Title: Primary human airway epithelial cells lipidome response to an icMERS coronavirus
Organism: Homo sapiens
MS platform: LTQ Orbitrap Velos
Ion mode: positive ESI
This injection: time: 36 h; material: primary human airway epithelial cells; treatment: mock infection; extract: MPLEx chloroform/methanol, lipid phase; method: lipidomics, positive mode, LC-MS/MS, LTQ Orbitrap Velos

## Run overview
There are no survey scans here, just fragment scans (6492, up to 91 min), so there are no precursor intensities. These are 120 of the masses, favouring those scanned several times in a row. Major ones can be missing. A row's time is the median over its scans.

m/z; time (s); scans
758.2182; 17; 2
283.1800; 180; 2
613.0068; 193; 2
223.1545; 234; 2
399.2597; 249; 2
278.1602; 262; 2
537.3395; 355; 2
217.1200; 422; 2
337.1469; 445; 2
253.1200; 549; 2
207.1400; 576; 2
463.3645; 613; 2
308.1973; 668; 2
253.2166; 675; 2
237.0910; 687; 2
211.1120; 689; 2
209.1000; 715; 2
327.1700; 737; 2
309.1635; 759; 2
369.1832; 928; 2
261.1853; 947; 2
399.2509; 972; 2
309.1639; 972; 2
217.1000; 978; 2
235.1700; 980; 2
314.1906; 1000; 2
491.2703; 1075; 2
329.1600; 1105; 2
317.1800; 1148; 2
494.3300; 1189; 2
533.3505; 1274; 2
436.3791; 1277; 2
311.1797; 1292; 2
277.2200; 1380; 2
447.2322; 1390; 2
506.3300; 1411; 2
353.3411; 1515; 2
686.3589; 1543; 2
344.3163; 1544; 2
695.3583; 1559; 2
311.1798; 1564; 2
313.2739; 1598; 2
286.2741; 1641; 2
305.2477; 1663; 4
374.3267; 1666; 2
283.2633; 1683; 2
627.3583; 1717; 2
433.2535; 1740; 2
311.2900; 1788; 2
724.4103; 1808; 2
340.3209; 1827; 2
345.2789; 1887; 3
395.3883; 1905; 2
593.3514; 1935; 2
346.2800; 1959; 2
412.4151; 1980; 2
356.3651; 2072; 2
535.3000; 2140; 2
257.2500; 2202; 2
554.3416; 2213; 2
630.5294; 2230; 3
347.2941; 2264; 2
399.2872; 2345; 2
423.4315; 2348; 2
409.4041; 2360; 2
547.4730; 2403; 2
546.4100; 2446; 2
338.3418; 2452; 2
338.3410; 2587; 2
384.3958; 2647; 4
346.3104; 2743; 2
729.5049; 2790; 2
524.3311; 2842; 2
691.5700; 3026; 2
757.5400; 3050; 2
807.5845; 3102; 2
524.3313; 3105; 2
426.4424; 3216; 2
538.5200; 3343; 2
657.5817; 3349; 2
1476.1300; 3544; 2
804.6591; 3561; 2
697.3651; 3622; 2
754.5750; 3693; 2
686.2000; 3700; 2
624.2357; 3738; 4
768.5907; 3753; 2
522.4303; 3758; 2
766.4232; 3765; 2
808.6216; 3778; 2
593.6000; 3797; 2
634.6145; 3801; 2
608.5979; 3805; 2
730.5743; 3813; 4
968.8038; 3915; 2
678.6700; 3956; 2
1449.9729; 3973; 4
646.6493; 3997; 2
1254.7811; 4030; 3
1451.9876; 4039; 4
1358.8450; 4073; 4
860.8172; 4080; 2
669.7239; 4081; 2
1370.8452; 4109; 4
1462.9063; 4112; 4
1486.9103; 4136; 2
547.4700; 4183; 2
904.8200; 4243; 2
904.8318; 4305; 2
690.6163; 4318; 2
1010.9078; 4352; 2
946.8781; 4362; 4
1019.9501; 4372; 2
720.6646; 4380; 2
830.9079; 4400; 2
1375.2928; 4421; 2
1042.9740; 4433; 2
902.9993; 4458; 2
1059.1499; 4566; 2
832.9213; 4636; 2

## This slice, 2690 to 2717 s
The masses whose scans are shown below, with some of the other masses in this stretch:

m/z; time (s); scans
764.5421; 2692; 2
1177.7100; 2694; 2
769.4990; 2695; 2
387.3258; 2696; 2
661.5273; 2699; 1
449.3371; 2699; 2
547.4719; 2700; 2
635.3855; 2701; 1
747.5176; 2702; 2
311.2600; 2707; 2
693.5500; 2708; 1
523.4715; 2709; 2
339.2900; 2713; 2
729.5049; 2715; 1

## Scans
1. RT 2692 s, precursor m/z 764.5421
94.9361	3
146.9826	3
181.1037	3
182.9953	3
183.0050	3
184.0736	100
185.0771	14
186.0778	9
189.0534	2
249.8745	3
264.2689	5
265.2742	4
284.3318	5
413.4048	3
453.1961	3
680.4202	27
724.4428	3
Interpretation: Tentative composition C40H79NO10P+. This scan alone may not settle the call.
Peak formulas, by exact mass: 284.3318 C19H42N+ | 264.2689 C18H34N+ | 184.0736 C5H15NO4P+

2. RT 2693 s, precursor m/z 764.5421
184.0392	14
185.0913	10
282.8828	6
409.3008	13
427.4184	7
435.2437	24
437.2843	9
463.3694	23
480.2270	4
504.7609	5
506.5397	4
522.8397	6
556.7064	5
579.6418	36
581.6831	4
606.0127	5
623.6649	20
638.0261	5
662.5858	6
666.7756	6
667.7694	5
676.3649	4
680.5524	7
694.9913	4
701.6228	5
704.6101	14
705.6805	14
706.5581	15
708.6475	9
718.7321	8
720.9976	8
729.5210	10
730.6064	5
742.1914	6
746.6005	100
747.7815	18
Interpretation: Tentative composition C40H79NO10P+. This scan alone may not settle the call. Much of the strong signal is not assigned to this ion.

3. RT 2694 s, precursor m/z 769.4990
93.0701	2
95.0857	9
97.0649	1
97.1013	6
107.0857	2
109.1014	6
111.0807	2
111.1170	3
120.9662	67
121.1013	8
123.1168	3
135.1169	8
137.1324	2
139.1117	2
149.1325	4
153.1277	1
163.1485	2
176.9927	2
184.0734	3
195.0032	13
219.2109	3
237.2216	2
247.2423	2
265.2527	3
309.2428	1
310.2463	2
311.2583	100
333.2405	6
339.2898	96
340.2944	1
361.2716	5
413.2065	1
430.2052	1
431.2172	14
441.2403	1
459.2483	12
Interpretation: Tentative composition C40H75NaO10P+.
Peak formulas, by exact mass: 459.2483 C21H41NaO7P+ | 431.2172 C19H37NaO7P+ | 361.2716 C21H38NaO3+ | 339.2898 C21H39O3+ | 333.2405 C19H34NaO3+ | 311.2583 C19H35O3+ | 195.0032 C3H9NaO6P+ | 149.1325 C11H17+ | 135.1169 C10H15+ | 121.1013 C9H13+ | 109.1014 C8H13+ | 97.1013 C7H13+ | 95.0857 C7H11+

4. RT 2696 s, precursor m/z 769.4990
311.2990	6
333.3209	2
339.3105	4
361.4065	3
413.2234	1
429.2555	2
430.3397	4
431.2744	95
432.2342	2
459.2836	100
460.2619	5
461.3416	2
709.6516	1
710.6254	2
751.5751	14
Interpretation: Tentative composition C40H75NaO10P+. This ion alone may not settle the call.

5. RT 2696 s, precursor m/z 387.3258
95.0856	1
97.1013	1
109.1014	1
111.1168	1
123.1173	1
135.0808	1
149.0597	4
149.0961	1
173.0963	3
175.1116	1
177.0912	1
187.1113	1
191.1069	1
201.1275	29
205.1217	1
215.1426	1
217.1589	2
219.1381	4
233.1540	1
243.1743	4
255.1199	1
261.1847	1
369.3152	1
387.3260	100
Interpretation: Tentative composition C26H43O2+.
Peak formulas, by exact mass: 387.3260 C26H43O2+ precursor | 243.1743 C17H23O+ | 219.1381 C14H19O2+ | 217.1589 C15H21O+ | 201.1275 C14H17O+ | 187.1113 C13H15O+ | 177.0912 C11H13O2+ | 173.0963 C12H13O+ | 149.0597 C9H9O2+ | 135.0808 C9H11O+ | 97.1013 C7H13+

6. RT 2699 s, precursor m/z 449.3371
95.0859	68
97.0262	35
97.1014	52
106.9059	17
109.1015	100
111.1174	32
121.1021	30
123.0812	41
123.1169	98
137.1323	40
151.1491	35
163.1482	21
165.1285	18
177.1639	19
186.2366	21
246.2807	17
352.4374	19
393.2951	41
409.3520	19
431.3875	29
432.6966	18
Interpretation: By mass alone: 163.1482 C12H19+, 151.1491 C11H19+, 137.1323 C10H17+, 123.1169 C9H15+, 123.0812 C8H11O+, 121.1021 C9H13+, 111.1174 C8H15+, 109.1015 C8H13+, 97.1014 C7H13+, 95.0859 C7H11+.

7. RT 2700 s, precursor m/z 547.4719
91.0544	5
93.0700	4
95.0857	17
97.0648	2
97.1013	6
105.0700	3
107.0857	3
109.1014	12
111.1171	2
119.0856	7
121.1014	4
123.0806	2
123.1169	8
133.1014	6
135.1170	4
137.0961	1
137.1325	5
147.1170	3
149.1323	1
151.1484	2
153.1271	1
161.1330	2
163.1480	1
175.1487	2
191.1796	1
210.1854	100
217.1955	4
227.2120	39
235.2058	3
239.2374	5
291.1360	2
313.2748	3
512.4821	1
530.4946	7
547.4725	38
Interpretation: The ion is C35H63O4+. This scan alone may not settle the call. Much of the strong signal is not assigned to this ion.

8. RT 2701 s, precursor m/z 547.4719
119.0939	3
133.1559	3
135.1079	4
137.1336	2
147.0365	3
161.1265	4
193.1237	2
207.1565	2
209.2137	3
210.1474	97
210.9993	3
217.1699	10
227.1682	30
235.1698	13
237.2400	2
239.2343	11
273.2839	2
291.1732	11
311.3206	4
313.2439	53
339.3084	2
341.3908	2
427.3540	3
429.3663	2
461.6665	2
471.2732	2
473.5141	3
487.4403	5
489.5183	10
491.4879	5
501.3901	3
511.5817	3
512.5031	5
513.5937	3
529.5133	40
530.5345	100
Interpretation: The ion is C35H63O4+. This scan alone may not settle the call. Much of the strong signal is not assigned to this ion.

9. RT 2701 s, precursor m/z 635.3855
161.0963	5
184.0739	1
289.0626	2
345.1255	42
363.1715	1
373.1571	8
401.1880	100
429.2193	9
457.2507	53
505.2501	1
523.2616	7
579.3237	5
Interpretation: Tentative formulas, best first: C39H56O5P+, score 0.46.

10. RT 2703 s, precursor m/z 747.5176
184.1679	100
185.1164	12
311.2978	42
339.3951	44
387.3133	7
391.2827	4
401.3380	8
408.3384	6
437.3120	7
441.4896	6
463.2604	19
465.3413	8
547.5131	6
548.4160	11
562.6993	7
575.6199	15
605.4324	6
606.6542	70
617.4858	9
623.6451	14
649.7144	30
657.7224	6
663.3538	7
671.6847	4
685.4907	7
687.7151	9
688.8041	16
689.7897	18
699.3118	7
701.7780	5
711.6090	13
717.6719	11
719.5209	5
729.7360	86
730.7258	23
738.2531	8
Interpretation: Tentative composition C40H76O10P+. This scan alone may not settle the call. Much of the strong signal is not assigned to this ion.

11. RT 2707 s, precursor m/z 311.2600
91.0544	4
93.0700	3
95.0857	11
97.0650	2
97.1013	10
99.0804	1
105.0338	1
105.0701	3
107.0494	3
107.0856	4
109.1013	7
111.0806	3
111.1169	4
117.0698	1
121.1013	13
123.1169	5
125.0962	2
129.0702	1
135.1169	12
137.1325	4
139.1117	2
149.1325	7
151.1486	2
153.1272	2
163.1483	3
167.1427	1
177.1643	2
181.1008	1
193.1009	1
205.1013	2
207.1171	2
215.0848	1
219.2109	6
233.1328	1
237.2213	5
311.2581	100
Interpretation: The ion is C19H35O3+.
Peak formulas, by exact mass: 311.2581 C19H35O3+ precursor | 237.2213 C16H29O+ (loss of C3H6O2) | 219.2109 C16H27+ (loss of C3H8O3) | 177.1643 C13H21+ | 167.1427 C11H19O+ | 163.1483 C12H19+ | 153.1272 C10H17O+ | 151.1486 C11H19+ | 149.1325 C11H17+ | 139.1117 C9H15O+ | 137.1325 C10H17+ | 135.1169 C10H15+ | 129.0702 C10H9+ | 125.0962 C8H13O+ | 123.1169 C9H15+ | 121.1013 C9H13+ | 117.0698 C9H9+ | 111.1169 C8H15+ | 111.0806 C7H11O+ | 109.1013 C8H13+ | 107.0856 C8H11+ | 107.0494 C7H7O+ | 105.0701 C8H9+ | 105.0338 C7H5O+ | 99.0804 C6H11O+ | 97.1013 C7H13+ | 97.0650 C6H9O+ | 95.0857 C7H11+ | 93.0700 C7H9+ | 91.0544 C7H7+

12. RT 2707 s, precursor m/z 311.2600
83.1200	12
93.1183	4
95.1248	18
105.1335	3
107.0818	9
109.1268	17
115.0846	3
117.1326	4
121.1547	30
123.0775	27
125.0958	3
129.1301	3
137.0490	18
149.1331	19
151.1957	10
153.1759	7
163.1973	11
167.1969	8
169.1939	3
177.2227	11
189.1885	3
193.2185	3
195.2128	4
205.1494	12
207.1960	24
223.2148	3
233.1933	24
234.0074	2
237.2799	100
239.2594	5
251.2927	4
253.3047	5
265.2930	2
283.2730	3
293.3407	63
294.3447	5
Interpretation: By mass alone: 149.1331 C11H17+, 107.0818 C3H11N2O2+.

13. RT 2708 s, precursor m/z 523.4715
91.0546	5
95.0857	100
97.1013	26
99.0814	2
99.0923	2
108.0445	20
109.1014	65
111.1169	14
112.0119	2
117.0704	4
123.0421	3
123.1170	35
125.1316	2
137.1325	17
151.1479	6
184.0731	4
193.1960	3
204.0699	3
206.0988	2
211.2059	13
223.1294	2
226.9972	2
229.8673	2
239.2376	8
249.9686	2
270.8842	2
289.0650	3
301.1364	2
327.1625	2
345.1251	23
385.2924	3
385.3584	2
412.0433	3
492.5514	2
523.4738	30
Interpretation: Tentative composition C33H63O4+.
Peak formulas, by exact mass: 523.4738 C33H63O4+ precursor | 239.2376 C16H31O+ | 211.2059 C14H27O+ | 151.1479 C11H19+ | 137.1325 C10H17+ | 123.1170 C9H15+ | 111.1169 C8H15+ | 109.1014 C8H13+ | 97.1013 C7H13+ | 95.0857 C7H11+ | 91.0546 C7H7+

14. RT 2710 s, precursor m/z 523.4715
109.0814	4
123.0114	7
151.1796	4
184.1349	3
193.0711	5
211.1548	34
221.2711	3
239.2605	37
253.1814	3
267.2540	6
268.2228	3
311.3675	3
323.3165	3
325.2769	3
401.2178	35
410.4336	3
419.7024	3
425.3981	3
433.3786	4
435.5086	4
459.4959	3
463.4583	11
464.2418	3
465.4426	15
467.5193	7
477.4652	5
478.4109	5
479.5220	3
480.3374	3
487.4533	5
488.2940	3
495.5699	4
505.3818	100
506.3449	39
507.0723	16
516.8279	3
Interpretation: The ion is C33H63O4+. This scan alone may not settle the call.

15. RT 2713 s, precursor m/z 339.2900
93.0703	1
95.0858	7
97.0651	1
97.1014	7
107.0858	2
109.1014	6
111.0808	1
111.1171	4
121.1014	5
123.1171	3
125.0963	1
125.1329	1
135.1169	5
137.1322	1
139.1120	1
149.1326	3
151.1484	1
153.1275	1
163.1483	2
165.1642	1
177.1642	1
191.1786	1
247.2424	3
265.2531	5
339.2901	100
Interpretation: Likely formula C21H40O4 ([M+H-H2O]+, ion C21H39O3+).
Peak formulas, by exact mass: 339.2901 C21H39O3+ precursor | 265.2531 C18H33O+ (loss of C3H6O2) | 247.2424 C18H31+ (loss of C3H8O3) | 177.1642 C13H21+ | 165.1642 C12H21+ | 163.1483 C12H19+ | 153.1275 C10H17O+ | 151.1484 C11H19+ | 149.1326 C11H17+ | 139.1120 C9H15O+ | 137.1322 C10H17+ | 135.1169 C10H15+ | 125.1329 C9H17+ | 125.0963 C8H13O+ | 123.1171 C9H15+ | 121.1014 C9H13+ | 111.1171 C8H15+ | 111.0808 C7H11O+ | 109.1014 C8H13+ | 107.0858 C8H11+ | 97.1014 C7H13+ | 97.0651 C6H9O+ | 95.0858 C7H11+ | 93.0703 C7H9+

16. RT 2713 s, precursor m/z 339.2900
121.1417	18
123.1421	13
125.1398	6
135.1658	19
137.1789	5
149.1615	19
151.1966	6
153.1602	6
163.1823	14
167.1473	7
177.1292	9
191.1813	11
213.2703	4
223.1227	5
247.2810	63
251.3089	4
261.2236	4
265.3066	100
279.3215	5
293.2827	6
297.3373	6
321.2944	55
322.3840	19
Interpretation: The ion is C21H39O3+. This scan alone may not settle the call.

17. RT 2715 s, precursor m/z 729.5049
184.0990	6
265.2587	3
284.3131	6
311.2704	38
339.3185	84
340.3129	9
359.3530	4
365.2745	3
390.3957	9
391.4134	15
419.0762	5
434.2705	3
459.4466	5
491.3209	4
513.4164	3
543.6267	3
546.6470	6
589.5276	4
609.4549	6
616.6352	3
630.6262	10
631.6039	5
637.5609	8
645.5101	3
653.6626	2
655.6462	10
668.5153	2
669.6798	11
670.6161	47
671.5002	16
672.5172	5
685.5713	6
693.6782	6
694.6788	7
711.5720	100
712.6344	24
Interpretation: The ion is C40H74O9P+. This scan alone may not settle the call.

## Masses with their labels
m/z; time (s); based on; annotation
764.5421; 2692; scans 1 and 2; tentatively C40H79NO10P+
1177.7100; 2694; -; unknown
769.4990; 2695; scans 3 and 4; tentatively C40H75NaO10P+
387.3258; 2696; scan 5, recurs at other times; tentatively C26H43O2+ (perhaps background, or a peak's tail)
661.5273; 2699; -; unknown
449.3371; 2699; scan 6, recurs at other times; unknown (perhaps background, or a peak's tail)
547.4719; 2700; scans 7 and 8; probably C35H63O4+ (the spectrum may be mixed)
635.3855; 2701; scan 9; unknown
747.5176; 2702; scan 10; tentatively C40H76O10P+ (the spectrum may be mixed)
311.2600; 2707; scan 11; C19H35O3+
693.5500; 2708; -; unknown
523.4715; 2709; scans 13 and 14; tentatively C33H63O4+
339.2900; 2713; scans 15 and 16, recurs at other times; probably C21H40O4 [M+H-H2O]+ (perhaps background, or a peak's tail)
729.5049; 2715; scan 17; probably C40H74O9P+